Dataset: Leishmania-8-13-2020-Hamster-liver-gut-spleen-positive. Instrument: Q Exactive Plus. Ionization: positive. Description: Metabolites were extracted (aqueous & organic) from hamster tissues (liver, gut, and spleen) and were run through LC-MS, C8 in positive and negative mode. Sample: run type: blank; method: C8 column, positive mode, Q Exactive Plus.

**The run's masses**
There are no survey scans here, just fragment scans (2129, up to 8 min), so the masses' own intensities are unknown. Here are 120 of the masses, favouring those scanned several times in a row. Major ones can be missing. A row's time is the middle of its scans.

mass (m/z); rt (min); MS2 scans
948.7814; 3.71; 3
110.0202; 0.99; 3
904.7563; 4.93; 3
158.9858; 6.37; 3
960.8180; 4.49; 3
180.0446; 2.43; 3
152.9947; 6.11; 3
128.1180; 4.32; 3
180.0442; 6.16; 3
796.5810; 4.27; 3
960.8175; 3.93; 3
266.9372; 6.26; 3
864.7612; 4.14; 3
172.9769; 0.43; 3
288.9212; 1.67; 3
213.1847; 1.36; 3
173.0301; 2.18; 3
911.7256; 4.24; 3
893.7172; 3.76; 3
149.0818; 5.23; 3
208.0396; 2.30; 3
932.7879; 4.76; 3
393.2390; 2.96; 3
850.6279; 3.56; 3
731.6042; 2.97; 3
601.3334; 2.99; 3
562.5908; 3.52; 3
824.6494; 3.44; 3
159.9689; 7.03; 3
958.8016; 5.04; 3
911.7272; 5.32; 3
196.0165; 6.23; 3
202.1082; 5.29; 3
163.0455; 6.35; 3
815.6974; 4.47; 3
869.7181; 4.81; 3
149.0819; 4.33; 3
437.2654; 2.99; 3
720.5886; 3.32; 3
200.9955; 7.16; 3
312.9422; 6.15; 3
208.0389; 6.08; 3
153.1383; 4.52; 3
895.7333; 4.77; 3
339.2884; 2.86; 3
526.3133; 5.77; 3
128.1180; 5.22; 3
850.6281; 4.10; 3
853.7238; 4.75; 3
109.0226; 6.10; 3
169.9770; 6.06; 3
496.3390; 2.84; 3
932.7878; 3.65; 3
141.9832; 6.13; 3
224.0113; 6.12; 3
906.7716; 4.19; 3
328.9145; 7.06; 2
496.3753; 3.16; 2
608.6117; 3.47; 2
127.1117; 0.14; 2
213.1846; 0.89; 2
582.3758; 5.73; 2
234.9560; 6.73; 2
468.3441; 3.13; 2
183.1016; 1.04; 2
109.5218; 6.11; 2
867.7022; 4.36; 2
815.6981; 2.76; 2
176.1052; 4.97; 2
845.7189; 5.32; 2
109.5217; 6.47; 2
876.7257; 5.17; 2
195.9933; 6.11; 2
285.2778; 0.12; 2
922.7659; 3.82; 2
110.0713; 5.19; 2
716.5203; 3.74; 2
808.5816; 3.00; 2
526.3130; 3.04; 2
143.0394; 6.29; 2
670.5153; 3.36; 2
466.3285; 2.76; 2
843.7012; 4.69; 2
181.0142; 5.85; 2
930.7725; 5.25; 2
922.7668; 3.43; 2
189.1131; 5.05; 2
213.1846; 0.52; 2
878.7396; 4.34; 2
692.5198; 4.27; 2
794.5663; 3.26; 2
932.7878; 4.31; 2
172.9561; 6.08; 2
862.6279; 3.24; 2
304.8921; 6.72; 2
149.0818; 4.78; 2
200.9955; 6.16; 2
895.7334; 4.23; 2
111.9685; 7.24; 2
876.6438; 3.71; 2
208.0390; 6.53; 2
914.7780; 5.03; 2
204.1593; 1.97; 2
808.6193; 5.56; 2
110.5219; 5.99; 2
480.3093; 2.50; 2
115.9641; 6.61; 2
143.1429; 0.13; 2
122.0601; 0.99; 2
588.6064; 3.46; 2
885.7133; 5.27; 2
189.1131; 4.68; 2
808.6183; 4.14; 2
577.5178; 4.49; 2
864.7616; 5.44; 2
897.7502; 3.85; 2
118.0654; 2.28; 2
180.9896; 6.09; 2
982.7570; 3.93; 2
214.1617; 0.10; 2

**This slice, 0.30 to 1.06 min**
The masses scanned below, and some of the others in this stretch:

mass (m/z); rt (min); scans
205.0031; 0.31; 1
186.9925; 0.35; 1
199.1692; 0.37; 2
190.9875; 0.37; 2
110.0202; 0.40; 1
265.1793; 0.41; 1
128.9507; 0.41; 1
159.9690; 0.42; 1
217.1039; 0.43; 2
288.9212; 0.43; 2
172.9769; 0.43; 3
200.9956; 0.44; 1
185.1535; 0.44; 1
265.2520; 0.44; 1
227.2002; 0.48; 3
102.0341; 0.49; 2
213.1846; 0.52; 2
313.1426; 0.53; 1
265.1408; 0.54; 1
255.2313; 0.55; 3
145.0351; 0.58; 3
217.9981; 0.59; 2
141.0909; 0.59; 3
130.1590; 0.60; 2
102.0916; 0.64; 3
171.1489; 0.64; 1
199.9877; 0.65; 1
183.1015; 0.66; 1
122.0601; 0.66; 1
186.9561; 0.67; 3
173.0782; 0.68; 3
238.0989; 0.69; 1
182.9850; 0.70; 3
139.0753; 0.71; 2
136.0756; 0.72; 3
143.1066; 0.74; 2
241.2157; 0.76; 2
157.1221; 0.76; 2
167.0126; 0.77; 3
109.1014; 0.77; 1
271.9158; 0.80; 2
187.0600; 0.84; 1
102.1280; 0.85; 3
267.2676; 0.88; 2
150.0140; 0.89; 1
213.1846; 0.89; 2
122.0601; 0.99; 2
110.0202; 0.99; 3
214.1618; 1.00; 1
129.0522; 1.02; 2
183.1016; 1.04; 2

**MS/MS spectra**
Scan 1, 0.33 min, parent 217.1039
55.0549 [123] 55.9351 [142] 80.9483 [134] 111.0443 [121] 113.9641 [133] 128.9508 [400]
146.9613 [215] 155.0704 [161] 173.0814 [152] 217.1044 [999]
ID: Ion formula probably C8H18NaO5+. This spectrum alone may not be enough to confirm it.

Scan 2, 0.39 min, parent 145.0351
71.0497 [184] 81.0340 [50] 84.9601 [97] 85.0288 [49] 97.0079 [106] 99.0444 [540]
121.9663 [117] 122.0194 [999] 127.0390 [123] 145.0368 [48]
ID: Not annotated.

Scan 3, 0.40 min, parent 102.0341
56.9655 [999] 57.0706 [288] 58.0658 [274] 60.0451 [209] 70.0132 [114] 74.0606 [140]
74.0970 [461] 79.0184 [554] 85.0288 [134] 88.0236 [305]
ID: Unknown.

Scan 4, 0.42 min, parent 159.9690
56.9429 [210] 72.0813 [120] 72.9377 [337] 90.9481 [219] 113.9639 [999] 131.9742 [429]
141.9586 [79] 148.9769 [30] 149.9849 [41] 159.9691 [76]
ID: Likely inorganic or metal-containing ion.

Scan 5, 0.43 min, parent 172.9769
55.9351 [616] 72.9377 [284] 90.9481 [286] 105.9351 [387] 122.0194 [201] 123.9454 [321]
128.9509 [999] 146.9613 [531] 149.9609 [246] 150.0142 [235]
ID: Likely inorganic or metal-containing ion.

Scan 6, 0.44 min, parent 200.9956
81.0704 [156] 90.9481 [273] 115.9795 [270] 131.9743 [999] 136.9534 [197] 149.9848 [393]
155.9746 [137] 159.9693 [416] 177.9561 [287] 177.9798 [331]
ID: Likely inorganic or metal-containing ion.

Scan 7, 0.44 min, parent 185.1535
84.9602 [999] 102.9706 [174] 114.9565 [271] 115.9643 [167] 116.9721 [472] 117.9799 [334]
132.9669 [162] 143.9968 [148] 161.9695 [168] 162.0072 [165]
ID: Ion C11H21O2+, likely [M+H]+ of C11H20O2; structure open. Some main peaks are unassigned, so the spectrum may be mixed.

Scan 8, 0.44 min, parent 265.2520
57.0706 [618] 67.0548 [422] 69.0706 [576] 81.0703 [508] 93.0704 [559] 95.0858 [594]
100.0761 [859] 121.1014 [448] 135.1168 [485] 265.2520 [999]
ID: Composition C18H33O+; not identified further.

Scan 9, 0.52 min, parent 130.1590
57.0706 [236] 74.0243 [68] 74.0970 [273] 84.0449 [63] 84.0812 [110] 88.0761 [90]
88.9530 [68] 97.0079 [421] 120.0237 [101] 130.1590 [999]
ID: Precursor loses C4H8 to 74.0970. Fragments: 74.0970 C4H12N+, 57.0706 C4H9+. Ion formula probably C8H20N+.

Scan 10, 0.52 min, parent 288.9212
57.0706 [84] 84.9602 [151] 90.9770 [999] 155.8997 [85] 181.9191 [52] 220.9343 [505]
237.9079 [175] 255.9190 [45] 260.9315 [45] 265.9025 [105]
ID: Likely inorganic or metal-containing ion.

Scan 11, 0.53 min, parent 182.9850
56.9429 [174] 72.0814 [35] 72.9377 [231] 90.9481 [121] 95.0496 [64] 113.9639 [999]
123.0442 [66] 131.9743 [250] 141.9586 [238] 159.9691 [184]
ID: Likely inorganic or metal-containing ion.

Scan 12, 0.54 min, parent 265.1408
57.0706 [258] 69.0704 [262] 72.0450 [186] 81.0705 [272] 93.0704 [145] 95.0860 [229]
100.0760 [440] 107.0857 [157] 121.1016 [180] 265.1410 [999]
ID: Low-mass fragments fit 100.0760 C5H10NO+, 95.0860 C7H11+, 81.0705 C6H9+, 69.0704 C5H9+, 57.0706 C4H9+.

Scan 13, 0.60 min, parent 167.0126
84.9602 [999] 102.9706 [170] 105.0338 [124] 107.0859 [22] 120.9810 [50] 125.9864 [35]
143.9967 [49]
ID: Likely inorganic or metal-containing ion.

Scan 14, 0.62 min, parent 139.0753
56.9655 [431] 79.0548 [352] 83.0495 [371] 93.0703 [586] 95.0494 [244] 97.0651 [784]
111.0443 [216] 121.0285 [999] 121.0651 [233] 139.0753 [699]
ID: Precursor loses H2O to 121.0651, C2H2O to 97.0651, CH2O2 to 93.0703, C2H4O2 to 79.0548. Assigned ions: 97.0651 C6H9O+, 93.0703 C7H9+, 83.0495 C5H7O+, 79.0548 C6H7+. Composition C8H11O2+; not identified further.

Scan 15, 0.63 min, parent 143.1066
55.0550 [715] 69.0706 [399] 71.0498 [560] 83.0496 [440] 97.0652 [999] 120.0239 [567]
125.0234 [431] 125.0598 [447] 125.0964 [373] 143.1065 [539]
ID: Precursor loses H2O to 125.0964, C2H6O to 97.0652. Ion C8H15O2+, likely [M+H]+ of C8H14O2; structure open.
Possible structures for C8H14O2 [M+H]+ (probability): CCCC1CCCC(=O)O1, p=8% | gamma-Octanolactone, CCCCC1CCC(=O)O1, p=4% | other, p=88%

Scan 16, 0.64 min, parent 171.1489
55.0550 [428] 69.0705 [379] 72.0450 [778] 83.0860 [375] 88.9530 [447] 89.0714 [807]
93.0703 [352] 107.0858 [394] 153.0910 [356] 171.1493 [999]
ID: Assigned ions: 107.0858 C8H11+, 89.0714 C3H9N2O+, 83.0860 C6H11+, 72.0450 C3H6NO+, 69.0705 C5H9+, 55.0550 C4H7+. Ion C9H19N2O+, likely [M+H]+ of C9H18N2O; structure open.
Possible structures for C9H18N2O [M+H]+ (probability): 3-Cyclohexyl-1,1-dimethylurea, CN(C)C(=O)NC1CCCCC1, p=26% | other, p=74%

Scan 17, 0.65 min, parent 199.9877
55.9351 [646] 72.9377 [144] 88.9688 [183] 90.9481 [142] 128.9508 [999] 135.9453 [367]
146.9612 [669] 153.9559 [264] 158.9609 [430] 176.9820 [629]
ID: Likely inorganic or metal-containing ion.

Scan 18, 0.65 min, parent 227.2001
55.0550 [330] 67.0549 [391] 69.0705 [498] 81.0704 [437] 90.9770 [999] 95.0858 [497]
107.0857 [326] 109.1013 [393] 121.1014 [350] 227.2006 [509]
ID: Ion C14H27O2+, likely [M+H]+ of C14H26O2; structure open. Likely class: Fatty Acyls.

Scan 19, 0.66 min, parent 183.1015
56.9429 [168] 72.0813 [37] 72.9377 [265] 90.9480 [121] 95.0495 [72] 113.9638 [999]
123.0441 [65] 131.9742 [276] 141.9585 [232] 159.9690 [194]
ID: Likely inorganic or metal-containing ion.

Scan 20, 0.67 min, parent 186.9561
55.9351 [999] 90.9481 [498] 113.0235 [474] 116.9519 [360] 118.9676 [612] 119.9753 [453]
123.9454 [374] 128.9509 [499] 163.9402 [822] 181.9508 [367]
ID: Likely inorganic or metal-containing ion.

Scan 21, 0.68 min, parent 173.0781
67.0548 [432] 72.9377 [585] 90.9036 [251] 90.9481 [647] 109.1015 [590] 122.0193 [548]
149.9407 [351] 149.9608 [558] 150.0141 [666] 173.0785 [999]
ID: Ion formula probably C6H14NaO4+. This spectrum alone may not be enough to confirm it. Some main peaks are unassigned, so the spectrum may be mixed.

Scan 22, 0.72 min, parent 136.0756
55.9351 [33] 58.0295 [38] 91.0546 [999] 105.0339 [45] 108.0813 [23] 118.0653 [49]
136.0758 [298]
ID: Fragments: 118.0653 C8H8N+, 105.0339 C7H5O+, 91.0546 C7H7+. Composition C8H10NO+; not identified further. Likely class: Benzene and substituted derivatives.

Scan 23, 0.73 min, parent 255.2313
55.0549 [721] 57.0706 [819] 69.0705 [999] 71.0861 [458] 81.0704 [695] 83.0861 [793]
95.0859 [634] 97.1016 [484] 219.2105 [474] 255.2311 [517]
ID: C16H32O3, seen as [M+H-H2O]+. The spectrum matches 16-hydroxypalmitic acid, O=C(O)CCCCCCCCCCCCCCCO (MSI level 2). Lipid shorthand: FA 16:0;O. Branching and double-bond position are not determined by this spectrum. Belongs to Lipids and lipid-like molecules / Fatty Acyls.

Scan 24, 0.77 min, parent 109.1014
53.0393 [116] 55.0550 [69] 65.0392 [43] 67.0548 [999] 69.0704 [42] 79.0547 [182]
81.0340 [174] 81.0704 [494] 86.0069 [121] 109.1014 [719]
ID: Composition C8H13+; not identified further. May be an in-source fragment.

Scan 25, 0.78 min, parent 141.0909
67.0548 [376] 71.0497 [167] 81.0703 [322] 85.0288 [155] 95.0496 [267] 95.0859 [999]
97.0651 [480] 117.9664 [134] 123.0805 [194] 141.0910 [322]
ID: Ion C8H13O2+, likely [M+H]+ of C8H12O2; structure open.
Possible structures for C8H14O3 [M+H-H2O]+ (probability): 2-Oxooctanoic acid, CCCCCCC(=O)C(=O)O, p=10% | 4-keto-n-caprylic acid, CCCCC(=O)CCC(=O)O, p=4% | other, p=86%

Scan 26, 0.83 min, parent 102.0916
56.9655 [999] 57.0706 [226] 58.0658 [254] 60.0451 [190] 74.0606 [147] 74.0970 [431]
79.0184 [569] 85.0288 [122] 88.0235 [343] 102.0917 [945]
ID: Precursor loses CO to 74.0970, C2H4 to 74.0606, C3H6 to 60.0451, CH3NO to 57.0706. Ion formula probably C5H12NO+. May be an in-source fragment.

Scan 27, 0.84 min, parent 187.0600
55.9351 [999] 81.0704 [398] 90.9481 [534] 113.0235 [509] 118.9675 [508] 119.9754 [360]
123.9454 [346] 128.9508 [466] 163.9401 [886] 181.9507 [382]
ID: Ion formula probably C8H11O5+. This ion alone may not settle the call. Some main peaks are unassigned, so the spectrum may be mixed.

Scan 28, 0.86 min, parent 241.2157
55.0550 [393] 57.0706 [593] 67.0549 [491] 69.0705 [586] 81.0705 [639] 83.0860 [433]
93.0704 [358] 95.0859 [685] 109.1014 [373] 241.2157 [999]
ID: Fragment formulas: 95.0859 C7H11+, 81.0705 C6H9+, 69.0705 C5H9+, 57.0706 C4H9+. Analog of FA 16:1; mass difference -14.0157, -CH2. 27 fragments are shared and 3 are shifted. Formula C15H28O2, [M+H]+. Most simply one CH2 fewer (demethylated form or lower homolog), position undetermined. The link is tentative.

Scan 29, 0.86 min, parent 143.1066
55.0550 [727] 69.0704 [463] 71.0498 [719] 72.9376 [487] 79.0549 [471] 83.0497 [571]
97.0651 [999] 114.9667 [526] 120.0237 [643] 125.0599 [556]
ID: Composition C8H15O2+; not identified further.

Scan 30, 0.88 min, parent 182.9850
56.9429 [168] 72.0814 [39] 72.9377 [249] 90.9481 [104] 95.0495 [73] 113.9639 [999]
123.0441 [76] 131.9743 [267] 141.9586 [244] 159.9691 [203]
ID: Likely inorganic or metal-containing ion.

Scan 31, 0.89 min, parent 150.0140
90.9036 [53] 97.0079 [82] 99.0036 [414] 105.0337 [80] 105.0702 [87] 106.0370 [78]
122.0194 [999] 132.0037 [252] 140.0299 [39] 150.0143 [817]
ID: Precursor loses H2O to 132.0037, CO to 122.0194.

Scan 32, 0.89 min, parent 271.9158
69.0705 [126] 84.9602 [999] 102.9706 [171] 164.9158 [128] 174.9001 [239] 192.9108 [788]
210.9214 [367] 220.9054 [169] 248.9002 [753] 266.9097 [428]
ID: Likely inorganic or metal-containing ion.

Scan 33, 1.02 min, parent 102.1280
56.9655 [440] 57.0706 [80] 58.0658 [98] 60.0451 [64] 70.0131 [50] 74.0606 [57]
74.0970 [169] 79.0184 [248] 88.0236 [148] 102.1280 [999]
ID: Precursor loses C2H4 to 74.0970, C2H7N to 57.0706. Assigned product ions: 74.0970 C4H12N+, 58.0658 C3H8N+, 57.0706 C4H9+. Ion C6H16N+, likely [M+H]+ of C6H15N; structure open.

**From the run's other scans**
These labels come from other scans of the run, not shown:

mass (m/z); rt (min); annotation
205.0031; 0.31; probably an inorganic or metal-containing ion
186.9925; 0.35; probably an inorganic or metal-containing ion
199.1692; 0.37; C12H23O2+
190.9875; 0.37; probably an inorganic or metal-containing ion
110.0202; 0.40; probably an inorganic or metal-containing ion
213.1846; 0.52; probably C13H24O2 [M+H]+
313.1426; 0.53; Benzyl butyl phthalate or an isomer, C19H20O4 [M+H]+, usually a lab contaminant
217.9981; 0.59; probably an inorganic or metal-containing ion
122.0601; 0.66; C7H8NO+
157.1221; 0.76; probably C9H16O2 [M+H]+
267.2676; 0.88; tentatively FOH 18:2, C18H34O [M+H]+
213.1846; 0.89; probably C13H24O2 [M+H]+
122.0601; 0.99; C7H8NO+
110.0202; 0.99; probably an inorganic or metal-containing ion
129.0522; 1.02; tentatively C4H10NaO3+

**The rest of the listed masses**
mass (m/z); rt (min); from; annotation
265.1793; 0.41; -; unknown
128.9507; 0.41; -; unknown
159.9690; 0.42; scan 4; probably an inorganic or metal-containing ion
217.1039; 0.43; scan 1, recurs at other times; tentatively C8H18NaO5+ (perhaps background, or a peak's tail)
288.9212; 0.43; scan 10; probably an inorganic or metal-containing ion
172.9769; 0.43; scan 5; probably an inorganic or metal-containing ion
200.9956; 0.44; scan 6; probably an inorganic or metal-containing ion
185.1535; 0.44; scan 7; probably C11H20O2 [M+H]+ (the spectrum may be mixed)
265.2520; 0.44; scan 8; C18H33O+
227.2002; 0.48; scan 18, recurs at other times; probably C14H26O2 [M+H]+ (perhaps background, or a peak's tail)
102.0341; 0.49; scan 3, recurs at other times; unknown (perhaps background, or a peak's tail)
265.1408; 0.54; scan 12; unknown
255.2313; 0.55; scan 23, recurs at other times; putatively 16-hydroxypalmitic acid or an isomer, C16H32O3 [M+H-H2O]+ (perhaps background, or a peak's tail)
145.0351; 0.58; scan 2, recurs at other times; unknown (perhaps background, or a peak's tail)
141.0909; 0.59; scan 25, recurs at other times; probably C8H12O2 [M+H]+ (perhaps background, or a peak's tail)
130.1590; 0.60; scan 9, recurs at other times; tentatively C8H20N+ (perhaps background, or a peak's tail)
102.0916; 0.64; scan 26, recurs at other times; tentatively C5H12NO+ (perhaps background, or a peak's tail)
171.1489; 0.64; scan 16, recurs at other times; probably C9H18N2O [M+H]+ (perhaps background, or a peak's tail)
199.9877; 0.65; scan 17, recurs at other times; probably an inorganic or metal-containing ion (perhaps background, or a peak's tail)
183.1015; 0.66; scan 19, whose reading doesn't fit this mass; unknown
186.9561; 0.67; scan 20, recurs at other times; probably an inorganic or metal-containing ion (perhaps background, or a peak's tail)
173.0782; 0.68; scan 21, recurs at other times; tentatively C6H14NaO4+ (the spectrum may be mixed) (perhaps background, or a peak's tail)
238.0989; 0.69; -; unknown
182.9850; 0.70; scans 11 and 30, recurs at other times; probably an inorganic or metal-containing ion (perhaps background, or a peak's tail)
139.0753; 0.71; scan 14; C8H11O2+
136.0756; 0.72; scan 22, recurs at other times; C8H10NO+ (perhaps background, or a peak's tail)
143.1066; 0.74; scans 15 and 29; probably C8H14O2 [M+H]+
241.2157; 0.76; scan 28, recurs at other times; probably C15H28O2 [M+H]+ (perhaps background, or a peak's tail)
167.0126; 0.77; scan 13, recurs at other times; probably an inorganic or metal-containing ion (perhaps background, or a peak's tail)
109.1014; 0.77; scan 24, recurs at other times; C8H13+ (perhaps background, or a peak's tail)
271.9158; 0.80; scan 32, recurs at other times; probably an inorganic or metal-containing ion (perhaps background, or a peak's tail)
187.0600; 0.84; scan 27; tentatively C8H11O5+ (the spectrum may be mixed)
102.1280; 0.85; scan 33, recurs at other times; probably C6H15N [M+H]+ (perhaps background, or a peak's tail)
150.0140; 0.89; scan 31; unknown
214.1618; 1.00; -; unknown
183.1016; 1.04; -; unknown